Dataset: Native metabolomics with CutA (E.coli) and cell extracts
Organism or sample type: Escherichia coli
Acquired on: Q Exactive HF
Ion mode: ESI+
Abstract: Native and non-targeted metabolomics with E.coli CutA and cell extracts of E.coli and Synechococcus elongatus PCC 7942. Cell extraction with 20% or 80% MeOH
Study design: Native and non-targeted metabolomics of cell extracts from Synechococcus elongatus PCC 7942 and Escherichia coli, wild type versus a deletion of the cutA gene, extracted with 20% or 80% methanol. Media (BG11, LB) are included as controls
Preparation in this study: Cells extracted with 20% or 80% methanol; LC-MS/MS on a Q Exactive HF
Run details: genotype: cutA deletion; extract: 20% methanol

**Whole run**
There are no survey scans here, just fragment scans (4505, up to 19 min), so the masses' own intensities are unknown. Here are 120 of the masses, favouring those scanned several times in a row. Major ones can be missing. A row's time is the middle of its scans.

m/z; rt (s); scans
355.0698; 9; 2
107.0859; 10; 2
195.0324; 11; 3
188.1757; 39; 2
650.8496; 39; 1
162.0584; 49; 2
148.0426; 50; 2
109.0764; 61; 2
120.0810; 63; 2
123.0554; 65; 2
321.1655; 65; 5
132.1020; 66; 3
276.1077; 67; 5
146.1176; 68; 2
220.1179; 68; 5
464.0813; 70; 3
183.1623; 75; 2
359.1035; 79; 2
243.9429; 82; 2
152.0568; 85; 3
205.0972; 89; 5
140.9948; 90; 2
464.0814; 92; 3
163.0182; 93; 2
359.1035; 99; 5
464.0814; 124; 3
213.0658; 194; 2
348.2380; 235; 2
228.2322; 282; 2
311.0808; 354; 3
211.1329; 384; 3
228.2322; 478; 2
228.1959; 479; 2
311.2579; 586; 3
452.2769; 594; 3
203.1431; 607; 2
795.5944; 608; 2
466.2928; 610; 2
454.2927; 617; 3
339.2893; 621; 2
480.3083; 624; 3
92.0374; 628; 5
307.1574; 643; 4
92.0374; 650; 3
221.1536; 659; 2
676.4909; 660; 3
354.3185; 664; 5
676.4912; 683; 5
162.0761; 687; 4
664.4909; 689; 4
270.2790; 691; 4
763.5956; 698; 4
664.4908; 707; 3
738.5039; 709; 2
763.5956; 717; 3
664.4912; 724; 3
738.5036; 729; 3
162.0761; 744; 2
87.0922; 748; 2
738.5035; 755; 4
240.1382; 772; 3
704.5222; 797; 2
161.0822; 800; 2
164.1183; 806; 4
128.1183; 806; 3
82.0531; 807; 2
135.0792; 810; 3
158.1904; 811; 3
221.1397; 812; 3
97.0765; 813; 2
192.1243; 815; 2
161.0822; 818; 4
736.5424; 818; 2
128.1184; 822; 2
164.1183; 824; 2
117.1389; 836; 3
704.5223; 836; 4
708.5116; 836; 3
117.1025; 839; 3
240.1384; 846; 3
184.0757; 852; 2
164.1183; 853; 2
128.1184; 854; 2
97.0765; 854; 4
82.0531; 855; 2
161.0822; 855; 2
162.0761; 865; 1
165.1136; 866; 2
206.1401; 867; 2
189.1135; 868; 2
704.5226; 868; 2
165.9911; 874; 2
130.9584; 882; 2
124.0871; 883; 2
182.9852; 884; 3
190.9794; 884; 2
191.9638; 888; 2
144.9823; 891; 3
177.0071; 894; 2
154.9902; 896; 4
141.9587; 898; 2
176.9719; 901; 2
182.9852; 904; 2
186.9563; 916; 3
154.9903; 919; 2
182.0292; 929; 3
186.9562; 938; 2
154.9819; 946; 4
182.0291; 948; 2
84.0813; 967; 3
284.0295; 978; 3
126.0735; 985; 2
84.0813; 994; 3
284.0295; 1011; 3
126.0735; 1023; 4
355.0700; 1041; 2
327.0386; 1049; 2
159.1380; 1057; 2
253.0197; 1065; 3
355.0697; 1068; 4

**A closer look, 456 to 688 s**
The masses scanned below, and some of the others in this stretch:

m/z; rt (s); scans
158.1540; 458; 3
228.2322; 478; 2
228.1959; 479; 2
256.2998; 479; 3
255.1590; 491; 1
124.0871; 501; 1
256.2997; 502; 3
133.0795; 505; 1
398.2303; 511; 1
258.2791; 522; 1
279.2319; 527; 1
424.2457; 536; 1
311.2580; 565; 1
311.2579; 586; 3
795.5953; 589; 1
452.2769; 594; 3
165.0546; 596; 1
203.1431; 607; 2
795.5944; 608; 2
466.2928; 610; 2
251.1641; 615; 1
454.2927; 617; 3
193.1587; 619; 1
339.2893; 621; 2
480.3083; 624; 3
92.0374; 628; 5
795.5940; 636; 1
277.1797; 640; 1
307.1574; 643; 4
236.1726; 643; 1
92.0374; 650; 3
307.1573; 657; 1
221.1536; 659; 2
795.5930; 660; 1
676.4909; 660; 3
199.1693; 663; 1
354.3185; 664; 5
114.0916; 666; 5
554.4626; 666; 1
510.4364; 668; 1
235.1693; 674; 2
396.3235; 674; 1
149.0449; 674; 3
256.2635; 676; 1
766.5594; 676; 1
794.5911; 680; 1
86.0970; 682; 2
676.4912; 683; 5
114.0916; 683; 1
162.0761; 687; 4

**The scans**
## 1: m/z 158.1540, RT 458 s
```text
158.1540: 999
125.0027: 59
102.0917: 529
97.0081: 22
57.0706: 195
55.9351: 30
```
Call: Ion C9H20NO+, likely [M+H]+ of C9H19NO; structure open. Confidence 0.95.
Annotated peaks: 57.0706: C4H9+ (loss of C5H11NO) | 102.0917: C5H12NO+ (loss of C4H8) | 158.1540: C9H20NO+ precursor

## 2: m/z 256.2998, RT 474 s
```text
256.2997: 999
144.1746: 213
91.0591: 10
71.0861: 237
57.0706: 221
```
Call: The ion is C17H38N+. Confidence 1.00.
Annotated peaks: 57.0706: C4H9+ (loss of C13H29N) | 71.0861: C5H11+ (loss of C12H27N) | 144.1746: C9H22N+ (loss of C8H16) | 256.2997: C17H38N+ precursor

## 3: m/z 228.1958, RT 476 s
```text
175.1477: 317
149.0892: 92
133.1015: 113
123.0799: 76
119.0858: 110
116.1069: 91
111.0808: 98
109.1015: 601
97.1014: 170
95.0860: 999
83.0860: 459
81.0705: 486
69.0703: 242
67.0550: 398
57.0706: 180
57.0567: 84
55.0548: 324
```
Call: The ion is C13H26NO2+. Confidence 1.00.
Annotated peaks: 55.0548: C4H7+ (loss of C9H19NO2) | 57.0706: C4H9+ (loss of C9H17NO2) | 67.0550: C5H7+ (loss of C8H19NO2) | 69.0703: C5H9+ (loss of C8H17NO2) | 81.0705: C6H9+ (loss of C7H17NO2) | 83.0860: C6H11+ (loss of C7H15NO2) | 95.0860: C7H11+ (loss of C6H15NO2) | 97.1014: C7H13+ (loss of C6H13NO2) | 109.1015: C8H13+ (loss of C5H13NO2) | 111.0808: C7H11O+ (loss of C6H15NO) | 116.1069: C6H14NO+ (loss of C7H12O) | 119.0858: C9H11+ | 123.0799: C8H11O+ | 133.1015: C10H13+ | 175.1477: C13H19+ (loss of 2 H2O + NH3)

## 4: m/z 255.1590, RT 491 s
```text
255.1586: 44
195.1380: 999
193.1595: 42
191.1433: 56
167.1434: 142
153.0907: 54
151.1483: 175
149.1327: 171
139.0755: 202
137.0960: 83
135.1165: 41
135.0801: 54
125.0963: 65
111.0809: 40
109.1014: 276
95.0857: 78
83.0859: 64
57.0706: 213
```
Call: Ion C14H23O4+, likely [M+H]+ of C14H22O4; structure open. Confidence 0.91.
Annotated peaks: 57.0706: C4H9+ (loss of C10H14O4) | 83.0859: C6H11+ (loss of C8H12O4) | 95.0857: C7H11+ (loss of C7H12O4) | 109.1014: C8H13+ (loss of C6H10O4) | 111.0809: C7H11O+ (loss of C7H12O3) | 125.0963: C8H13O+ (loss of C6H10O3) | 135.0801: C9H11O+ (loss of C5H12O3) | 135.1165: C10H15+ (loss of C4H8O4) | 137.0960: C9H13O+ (loss of C5H10O3) | 139.0755: C8H11O2+ (loss of C6H12O2) | 149.1327: C11H17+ (loss of C3H6O4) | 151.1483: C11H19+ (loss of C3H4O4) | 153.0907: C9H13O2+ (loss of C5H10O2) | 167.1434: C11H19O+ (loss of C3H4O3) | 191.1433: C13H19O+ (loss of CH2O2 + H2O) | 193.1595: C13H21O+ (loss of CH2O3) | 195.1380: C12H19O2+ (loss of C2H4O2) | 255.1586: C14H23O4+ precursor

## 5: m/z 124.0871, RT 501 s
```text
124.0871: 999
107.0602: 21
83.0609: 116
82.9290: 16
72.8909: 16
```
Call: The ion is C6H10N3+. Confidence 1.00.
Annotated peaks: 83.0609: C4H7N2+ (loss of C2H3N) | 107.0602: C6H7N2+ (loss of NH3) | 124.0871: C6H10N3+ precursor

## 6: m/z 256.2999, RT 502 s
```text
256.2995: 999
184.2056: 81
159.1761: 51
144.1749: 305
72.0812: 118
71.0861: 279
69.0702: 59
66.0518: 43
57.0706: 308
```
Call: The ion is C17H38N+. Confidence 1.00.
Annotated peaks: 57.0706: C4H9+ (loss of C13H29N) | 69.0702: C5H9+ | 71.0861: C5H11+ (loss of C12H27N) | 72.0812: C4H10N+ (loss of C13H28) | 144.1749: C9H22N+ (loss of C8H16) | 184.2056: C12H26N+ (loss of C5H12) | 256.2995: C17H38N+ precursor

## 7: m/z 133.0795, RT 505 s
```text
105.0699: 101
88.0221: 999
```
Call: Ion C5H13N2S+, likely [M+H]+ of C5H12N2S; structure open. Confidence 0.97.
Chance of each structure for C5H12N2S [M+H]+: Tetramethylthiourea, CN(C)C(=S)N(C)C (0.07) | N,N'-Diethylthiourea, CCNC(=S)NCC (0.07) | not listed (0.86)
Annotated peaks: 88.0221: C3H6NS+ (loss of C2H7N)

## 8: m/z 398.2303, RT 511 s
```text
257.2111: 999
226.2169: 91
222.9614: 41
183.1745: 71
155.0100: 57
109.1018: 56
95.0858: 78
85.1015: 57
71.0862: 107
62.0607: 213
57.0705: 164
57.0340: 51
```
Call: Fragments are those of a lysophosphatidylethanolamine. Mass fits LPE 12:0, C17H36NO7P, as [M+H]+. The spectrum gives chain length, not branching or attachment site.
Annotated peaks: 57.0340: C3H5O+ | 57.0705: C4H9+ | 62.0607: C2H8NO+ | 71.0862: C5H11+ | 85.1015: C6H13+ | 95.0858: C7H11+ | 109.1018: C8H13+ | 155.0100: C3H8O5P+ | 183.1745: C12H23O+ | 226.2169: C14H28NO+ (loss of C3H9O6P) | 257.2111: C15H29O3+ (loss of C2H8NO4P)

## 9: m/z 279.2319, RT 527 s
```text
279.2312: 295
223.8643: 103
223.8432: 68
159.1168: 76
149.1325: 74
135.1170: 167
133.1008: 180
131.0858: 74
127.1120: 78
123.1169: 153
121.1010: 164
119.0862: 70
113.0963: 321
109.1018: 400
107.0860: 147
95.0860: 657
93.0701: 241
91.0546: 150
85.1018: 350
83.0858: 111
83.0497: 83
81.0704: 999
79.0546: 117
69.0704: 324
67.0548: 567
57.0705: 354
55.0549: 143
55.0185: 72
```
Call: The ion is C18H31O2+. Confidence 1.00. Likely class: Fatty Acyls.
Annotated peaks: 55.0185: C3H3O+ | 55.0549: C4H7+ | 57.0705: C4H9+ | 67.0548: C5H7+ | 69.0704: C5H9+ | 79.0546: C6H7+ | 81.0704: C6H9+ (loss of C12H22O2) | 83.0497: C5H7O+ (loss of C13H24O) | 83.0858: C6H11+ (loss of C12H20O2) | 85.1018: C6H13+ (loss of C12H18O2) | 91.0546: C7H7+ (loss of C11H24O2) | 93.0701: C7H9+ (loss of C11H22O2) | 95.0860: C7H11+ (loss of C11H20O2) | 107.0860: C8H11+ (loss of C10H20O2) | 109.1018: C8H13+ (loss of C10H18O2) | 113.0963: C7H13O+ (loss of C11H18O) | 119.0862: C9H11+ (loss of C9H20O2) | 121.1010: C9H13+ (loss of C9H18O2) | 123.1169: C9H15+ (loss of C9H16O2) | 127.1120: C8H15O+ (loss of C10H16O) | 131.0858: C10H11+ | 133.1008: C10H13+ (loss of C8H18O2) | 135.1170: C10H15+ (loss of C8H16O2) | 149.1325: C11H17+ (loss of C7H14O2) | 279.2312: C18H31O2+ precursor

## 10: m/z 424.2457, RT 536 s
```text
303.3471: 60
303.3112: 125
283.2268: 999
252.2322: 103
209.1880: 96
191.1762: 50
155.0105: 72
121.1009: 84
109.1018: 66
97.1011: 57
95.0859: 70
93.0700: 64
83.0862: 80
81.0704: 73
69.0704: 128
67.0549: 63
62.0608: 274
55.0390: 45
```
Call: lysophosphatidylethanolamine; LPE 14:1; C19H38NO7P; [M+H]+. Double-bond position and branching are not determined.
Annotated peaks: 62.0608: C2H8NO+ | 67.0549: C5H7+ | 69.0704: C5H9+ | 81.0704: C6H9+ | 83.0862: C6H11+ | 93.0700: C7H9+ | 95.0859: C7H11+ | 97.1011: C7H13+ | 109.1018: C8H13+ | 121.1009: C9H13+ | 155.0105: C3H8O5P+ | 252.2322: C16H30NO+ (loss of C3H9O6P) | 283.2268: C17H31O3+ (loss of C2H8NO4P)

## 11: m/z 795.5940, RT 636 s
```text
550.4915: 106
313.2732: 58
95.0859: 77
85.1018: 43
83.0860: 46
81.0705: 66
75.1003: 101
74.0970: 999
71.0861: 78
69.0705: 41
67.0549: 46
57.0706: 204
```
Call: By mass alone: 95.0859 C7H11+, 81.0705 C6H9+, 74.0970 C4H12N+, 71.0861 C5H11+. No formula scored well. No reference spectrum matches.

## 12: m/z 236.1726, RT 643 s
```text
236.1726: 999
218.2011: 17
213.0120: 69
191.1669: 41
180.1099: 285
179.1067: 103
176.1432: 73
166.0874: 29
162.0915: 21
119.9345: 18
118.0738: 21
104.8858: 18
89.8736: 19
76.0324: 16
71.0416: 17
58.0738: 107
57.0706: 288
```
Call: The ion is C15H23O2+. The selected precursor is its M+1 isotope peak.

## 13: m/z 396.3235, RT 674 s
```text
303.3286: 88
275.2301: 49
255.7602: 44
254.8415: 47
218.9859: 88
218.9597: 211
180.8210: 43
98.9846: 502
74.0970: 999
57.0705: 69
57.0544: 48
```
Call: By mass alone: 74.0970 C4H12N+, 57.0705 C4H9+. No formula scored well. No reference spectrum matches.

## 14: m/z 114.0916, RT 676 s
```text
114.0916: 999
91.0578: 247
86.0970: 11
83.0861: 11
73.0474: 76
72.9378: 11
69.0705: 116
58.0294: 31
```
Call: Ion C6H12NO+, likely [M+H]+ of C6H11NO; structure open.

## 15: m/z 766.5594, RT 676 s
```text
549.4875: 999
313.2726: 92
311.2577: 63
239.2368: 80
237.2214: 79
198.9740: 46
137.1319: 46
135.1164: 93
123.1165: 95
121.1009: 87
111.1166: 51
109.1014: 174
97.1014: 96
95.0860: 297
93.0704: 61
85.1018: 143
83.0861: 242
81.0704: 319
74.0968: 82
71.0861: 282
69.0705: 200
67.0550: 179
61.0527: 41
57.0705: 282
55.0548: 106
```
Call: Tentative composition C40H81NO10P+. Confidence 0.67.
Annotated peaks: 55.0548: C4H7+ | 57.0705: C4H9+ | 67.0550: C5H7+ | 69.0705: C5H9+ | 71.0861: C5H11+ | 81.0704: C6H9+ | 83.0861: C6H11+ | 85.1018: C6H13+ | 93.0704: C7H9+ | 95.0860: C7H11+ | 97.1014: C7H13+ | 109.1014: C8H13+ | 111.1166: C8H15+ | 121.1009: C9H13+ | 123.1165: C9H15+ | 135.1164: C10H15+ | 137.1319: C10H17+ | 237.2214: C16H29O+ | 239.2368: C16H31O+ | 549.4875: C35H65O4+

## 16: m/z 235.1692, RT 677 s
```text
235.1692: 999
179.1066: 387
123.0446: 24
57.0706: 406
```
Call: [M+H]+ of C15H22O2, probably 3,5-Ditert-butyl-4-hydroxybenzaldehyde, CC(C)(C)c1cc(C=O)cc(C(C)(C)C)c1O. Confidence 0.72.
Chance of each structure for C15H22O2 [M+H]+: 3,5-Ditert-butyl-4-hydroxybenzaldehyde, CC(C)(C)c1cc(C=O)cc(C(C)(C)C)c1O (0.72) | 3,5-Di-tert-butylsalicylaldehyde, CC(C)(C)c1cc(C=O)c(O)c(C(C)(C)C)c1 (0.06) | not listed (0.22)
Annotated peaks: 57.0706: C4H9+ (piece *C(C)(C)C) | 123.0446: C7H7O2+ (loss of C8H16) | 179.1066: C11H15O2+ (piece *c1cc(C=O)cc(C(C)(C)C)c1O) | 235.1692: C15H23O2+ precursor

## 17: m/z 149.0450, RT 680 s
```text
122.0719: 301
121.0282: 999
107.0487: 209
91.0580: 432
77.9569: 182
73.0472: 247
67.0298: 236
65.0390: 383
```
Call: No formula scored well. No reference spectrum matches.

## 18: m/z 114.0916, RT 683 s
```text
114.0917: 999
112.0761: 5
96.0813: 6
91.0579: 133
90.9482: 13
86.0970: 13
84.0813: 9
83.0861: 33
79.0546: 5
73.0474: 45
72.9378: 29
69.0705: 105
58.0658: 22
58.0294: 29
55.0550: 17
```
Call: Ion C6H12NO+, likely [M+H]+ of C6H11NO; structure open.

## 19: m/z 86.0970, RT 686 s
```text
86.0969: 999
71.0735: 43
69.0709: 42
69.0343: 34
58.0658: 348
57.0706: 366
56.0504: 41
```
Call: Ion C5H12N+, likely [M+H]+ of C5H11N; structure open. Confidence 0.87.
Chance of each structure for C5H11N [M+H]+: 1-ethyl-2-methylaziridine, CCN1CC1C (0.08) | 1,2-dimethylcyclopropan-1-amine, CC1CC1(C)N (0.04) | 2-ethyl-3-methylaziridine, CCC1NC1C (0.03) | not listed (0.85)
Annotated peaks: 56.0504: C3H6N+ (loss of C2H6) | 57.0706: C4H9+ (loss of CH3N) | 58.0658: C3H8N+ (loss of C2H4) | 69.0709: C5H9+ (loss of NH3) | 86.0969: C5H12N+ precursor

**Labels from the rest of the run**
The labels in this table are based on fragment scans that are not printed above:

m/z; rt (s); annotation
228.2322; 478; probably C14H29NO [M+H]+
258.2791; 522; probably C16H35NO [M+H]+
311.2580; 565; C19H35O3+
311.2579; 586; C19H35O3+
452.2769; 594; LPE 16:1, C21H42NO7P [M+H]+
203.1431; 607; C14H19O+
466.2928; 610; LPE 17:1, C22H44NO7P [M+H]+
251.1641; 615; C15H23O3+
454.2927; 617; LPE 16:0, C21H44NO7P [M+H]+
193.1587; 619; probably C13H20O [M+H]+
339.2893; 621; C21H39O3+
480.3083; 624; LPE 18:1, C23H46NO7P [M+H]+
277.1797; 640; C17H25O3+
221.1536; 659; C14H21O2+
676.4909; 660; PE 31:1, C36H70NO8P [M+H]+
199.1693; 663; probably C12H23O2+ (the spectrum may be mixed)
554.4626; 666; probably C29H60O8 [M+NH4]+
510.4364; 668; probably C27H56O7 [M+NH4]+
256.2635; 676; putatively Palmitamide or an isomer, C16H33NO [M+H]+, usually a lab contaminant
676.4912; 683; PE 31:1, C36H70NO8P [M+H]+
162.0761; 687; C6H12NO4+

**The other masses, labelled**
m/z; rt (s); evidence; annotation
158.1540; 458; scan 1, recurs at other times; probably C9H19NO [M+H]+ (perhaps background, or a peak's tail)
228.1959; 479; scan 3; C13H26NO2+
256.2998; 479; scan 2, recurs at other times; C17H38N+ (perhaps background, or a peak's tail)
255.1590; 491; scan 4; probably C14H22O4 [M+H]+
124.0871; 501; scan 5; C6H10N3+
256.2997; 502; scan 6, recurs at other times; C17H38N+ (perhaps background, or a peak's tail)
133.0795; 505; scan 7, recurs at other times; probably C5H12N2S [M+H]+ (perhaps background, or a peak's tail)
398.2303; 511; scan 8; LPE 12:0, C17H36NO7P [M+H]+
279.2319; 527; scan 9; C18H31O2+
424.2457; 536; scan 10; LPE 14:1, C19H38NO7P [M+H]+
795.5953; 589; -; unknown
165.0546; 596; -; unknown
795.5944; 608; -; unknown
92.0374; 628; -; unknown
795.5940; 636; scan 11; unknown
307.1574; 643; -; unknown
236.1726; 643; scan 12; perhaps an isotope peak of C15H23O2+
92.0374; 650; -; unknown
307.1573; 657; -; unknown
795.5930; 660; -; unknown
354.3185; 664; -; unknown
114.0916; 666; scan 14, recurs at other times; probably C6H11NO [M+H]+ (perhaps background, or a peak's tail)
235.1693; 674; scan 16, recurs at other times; likely 3,5-Ditert-butyl-4-hydroxybenzaldehyde, C15H22O2 [M+H]+, usually a lab contaminant (perhaps background, or a peak's tail)
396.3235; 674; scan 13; unknown
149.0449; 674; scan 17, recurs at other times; unknown (perhaps background, or a peak's tail)
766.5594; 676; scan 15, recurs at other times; tentatively C40H81NO10P+ (perhaps background, or a peak's tail)
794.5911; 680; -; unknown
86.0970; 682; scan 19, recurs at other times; probably C5H11N [M+H]+ (perhaps background, or a peak's tail)
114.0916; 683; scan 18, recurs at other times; probably C6H11NO [M+H]+ (perhaps background, or a peak's tail)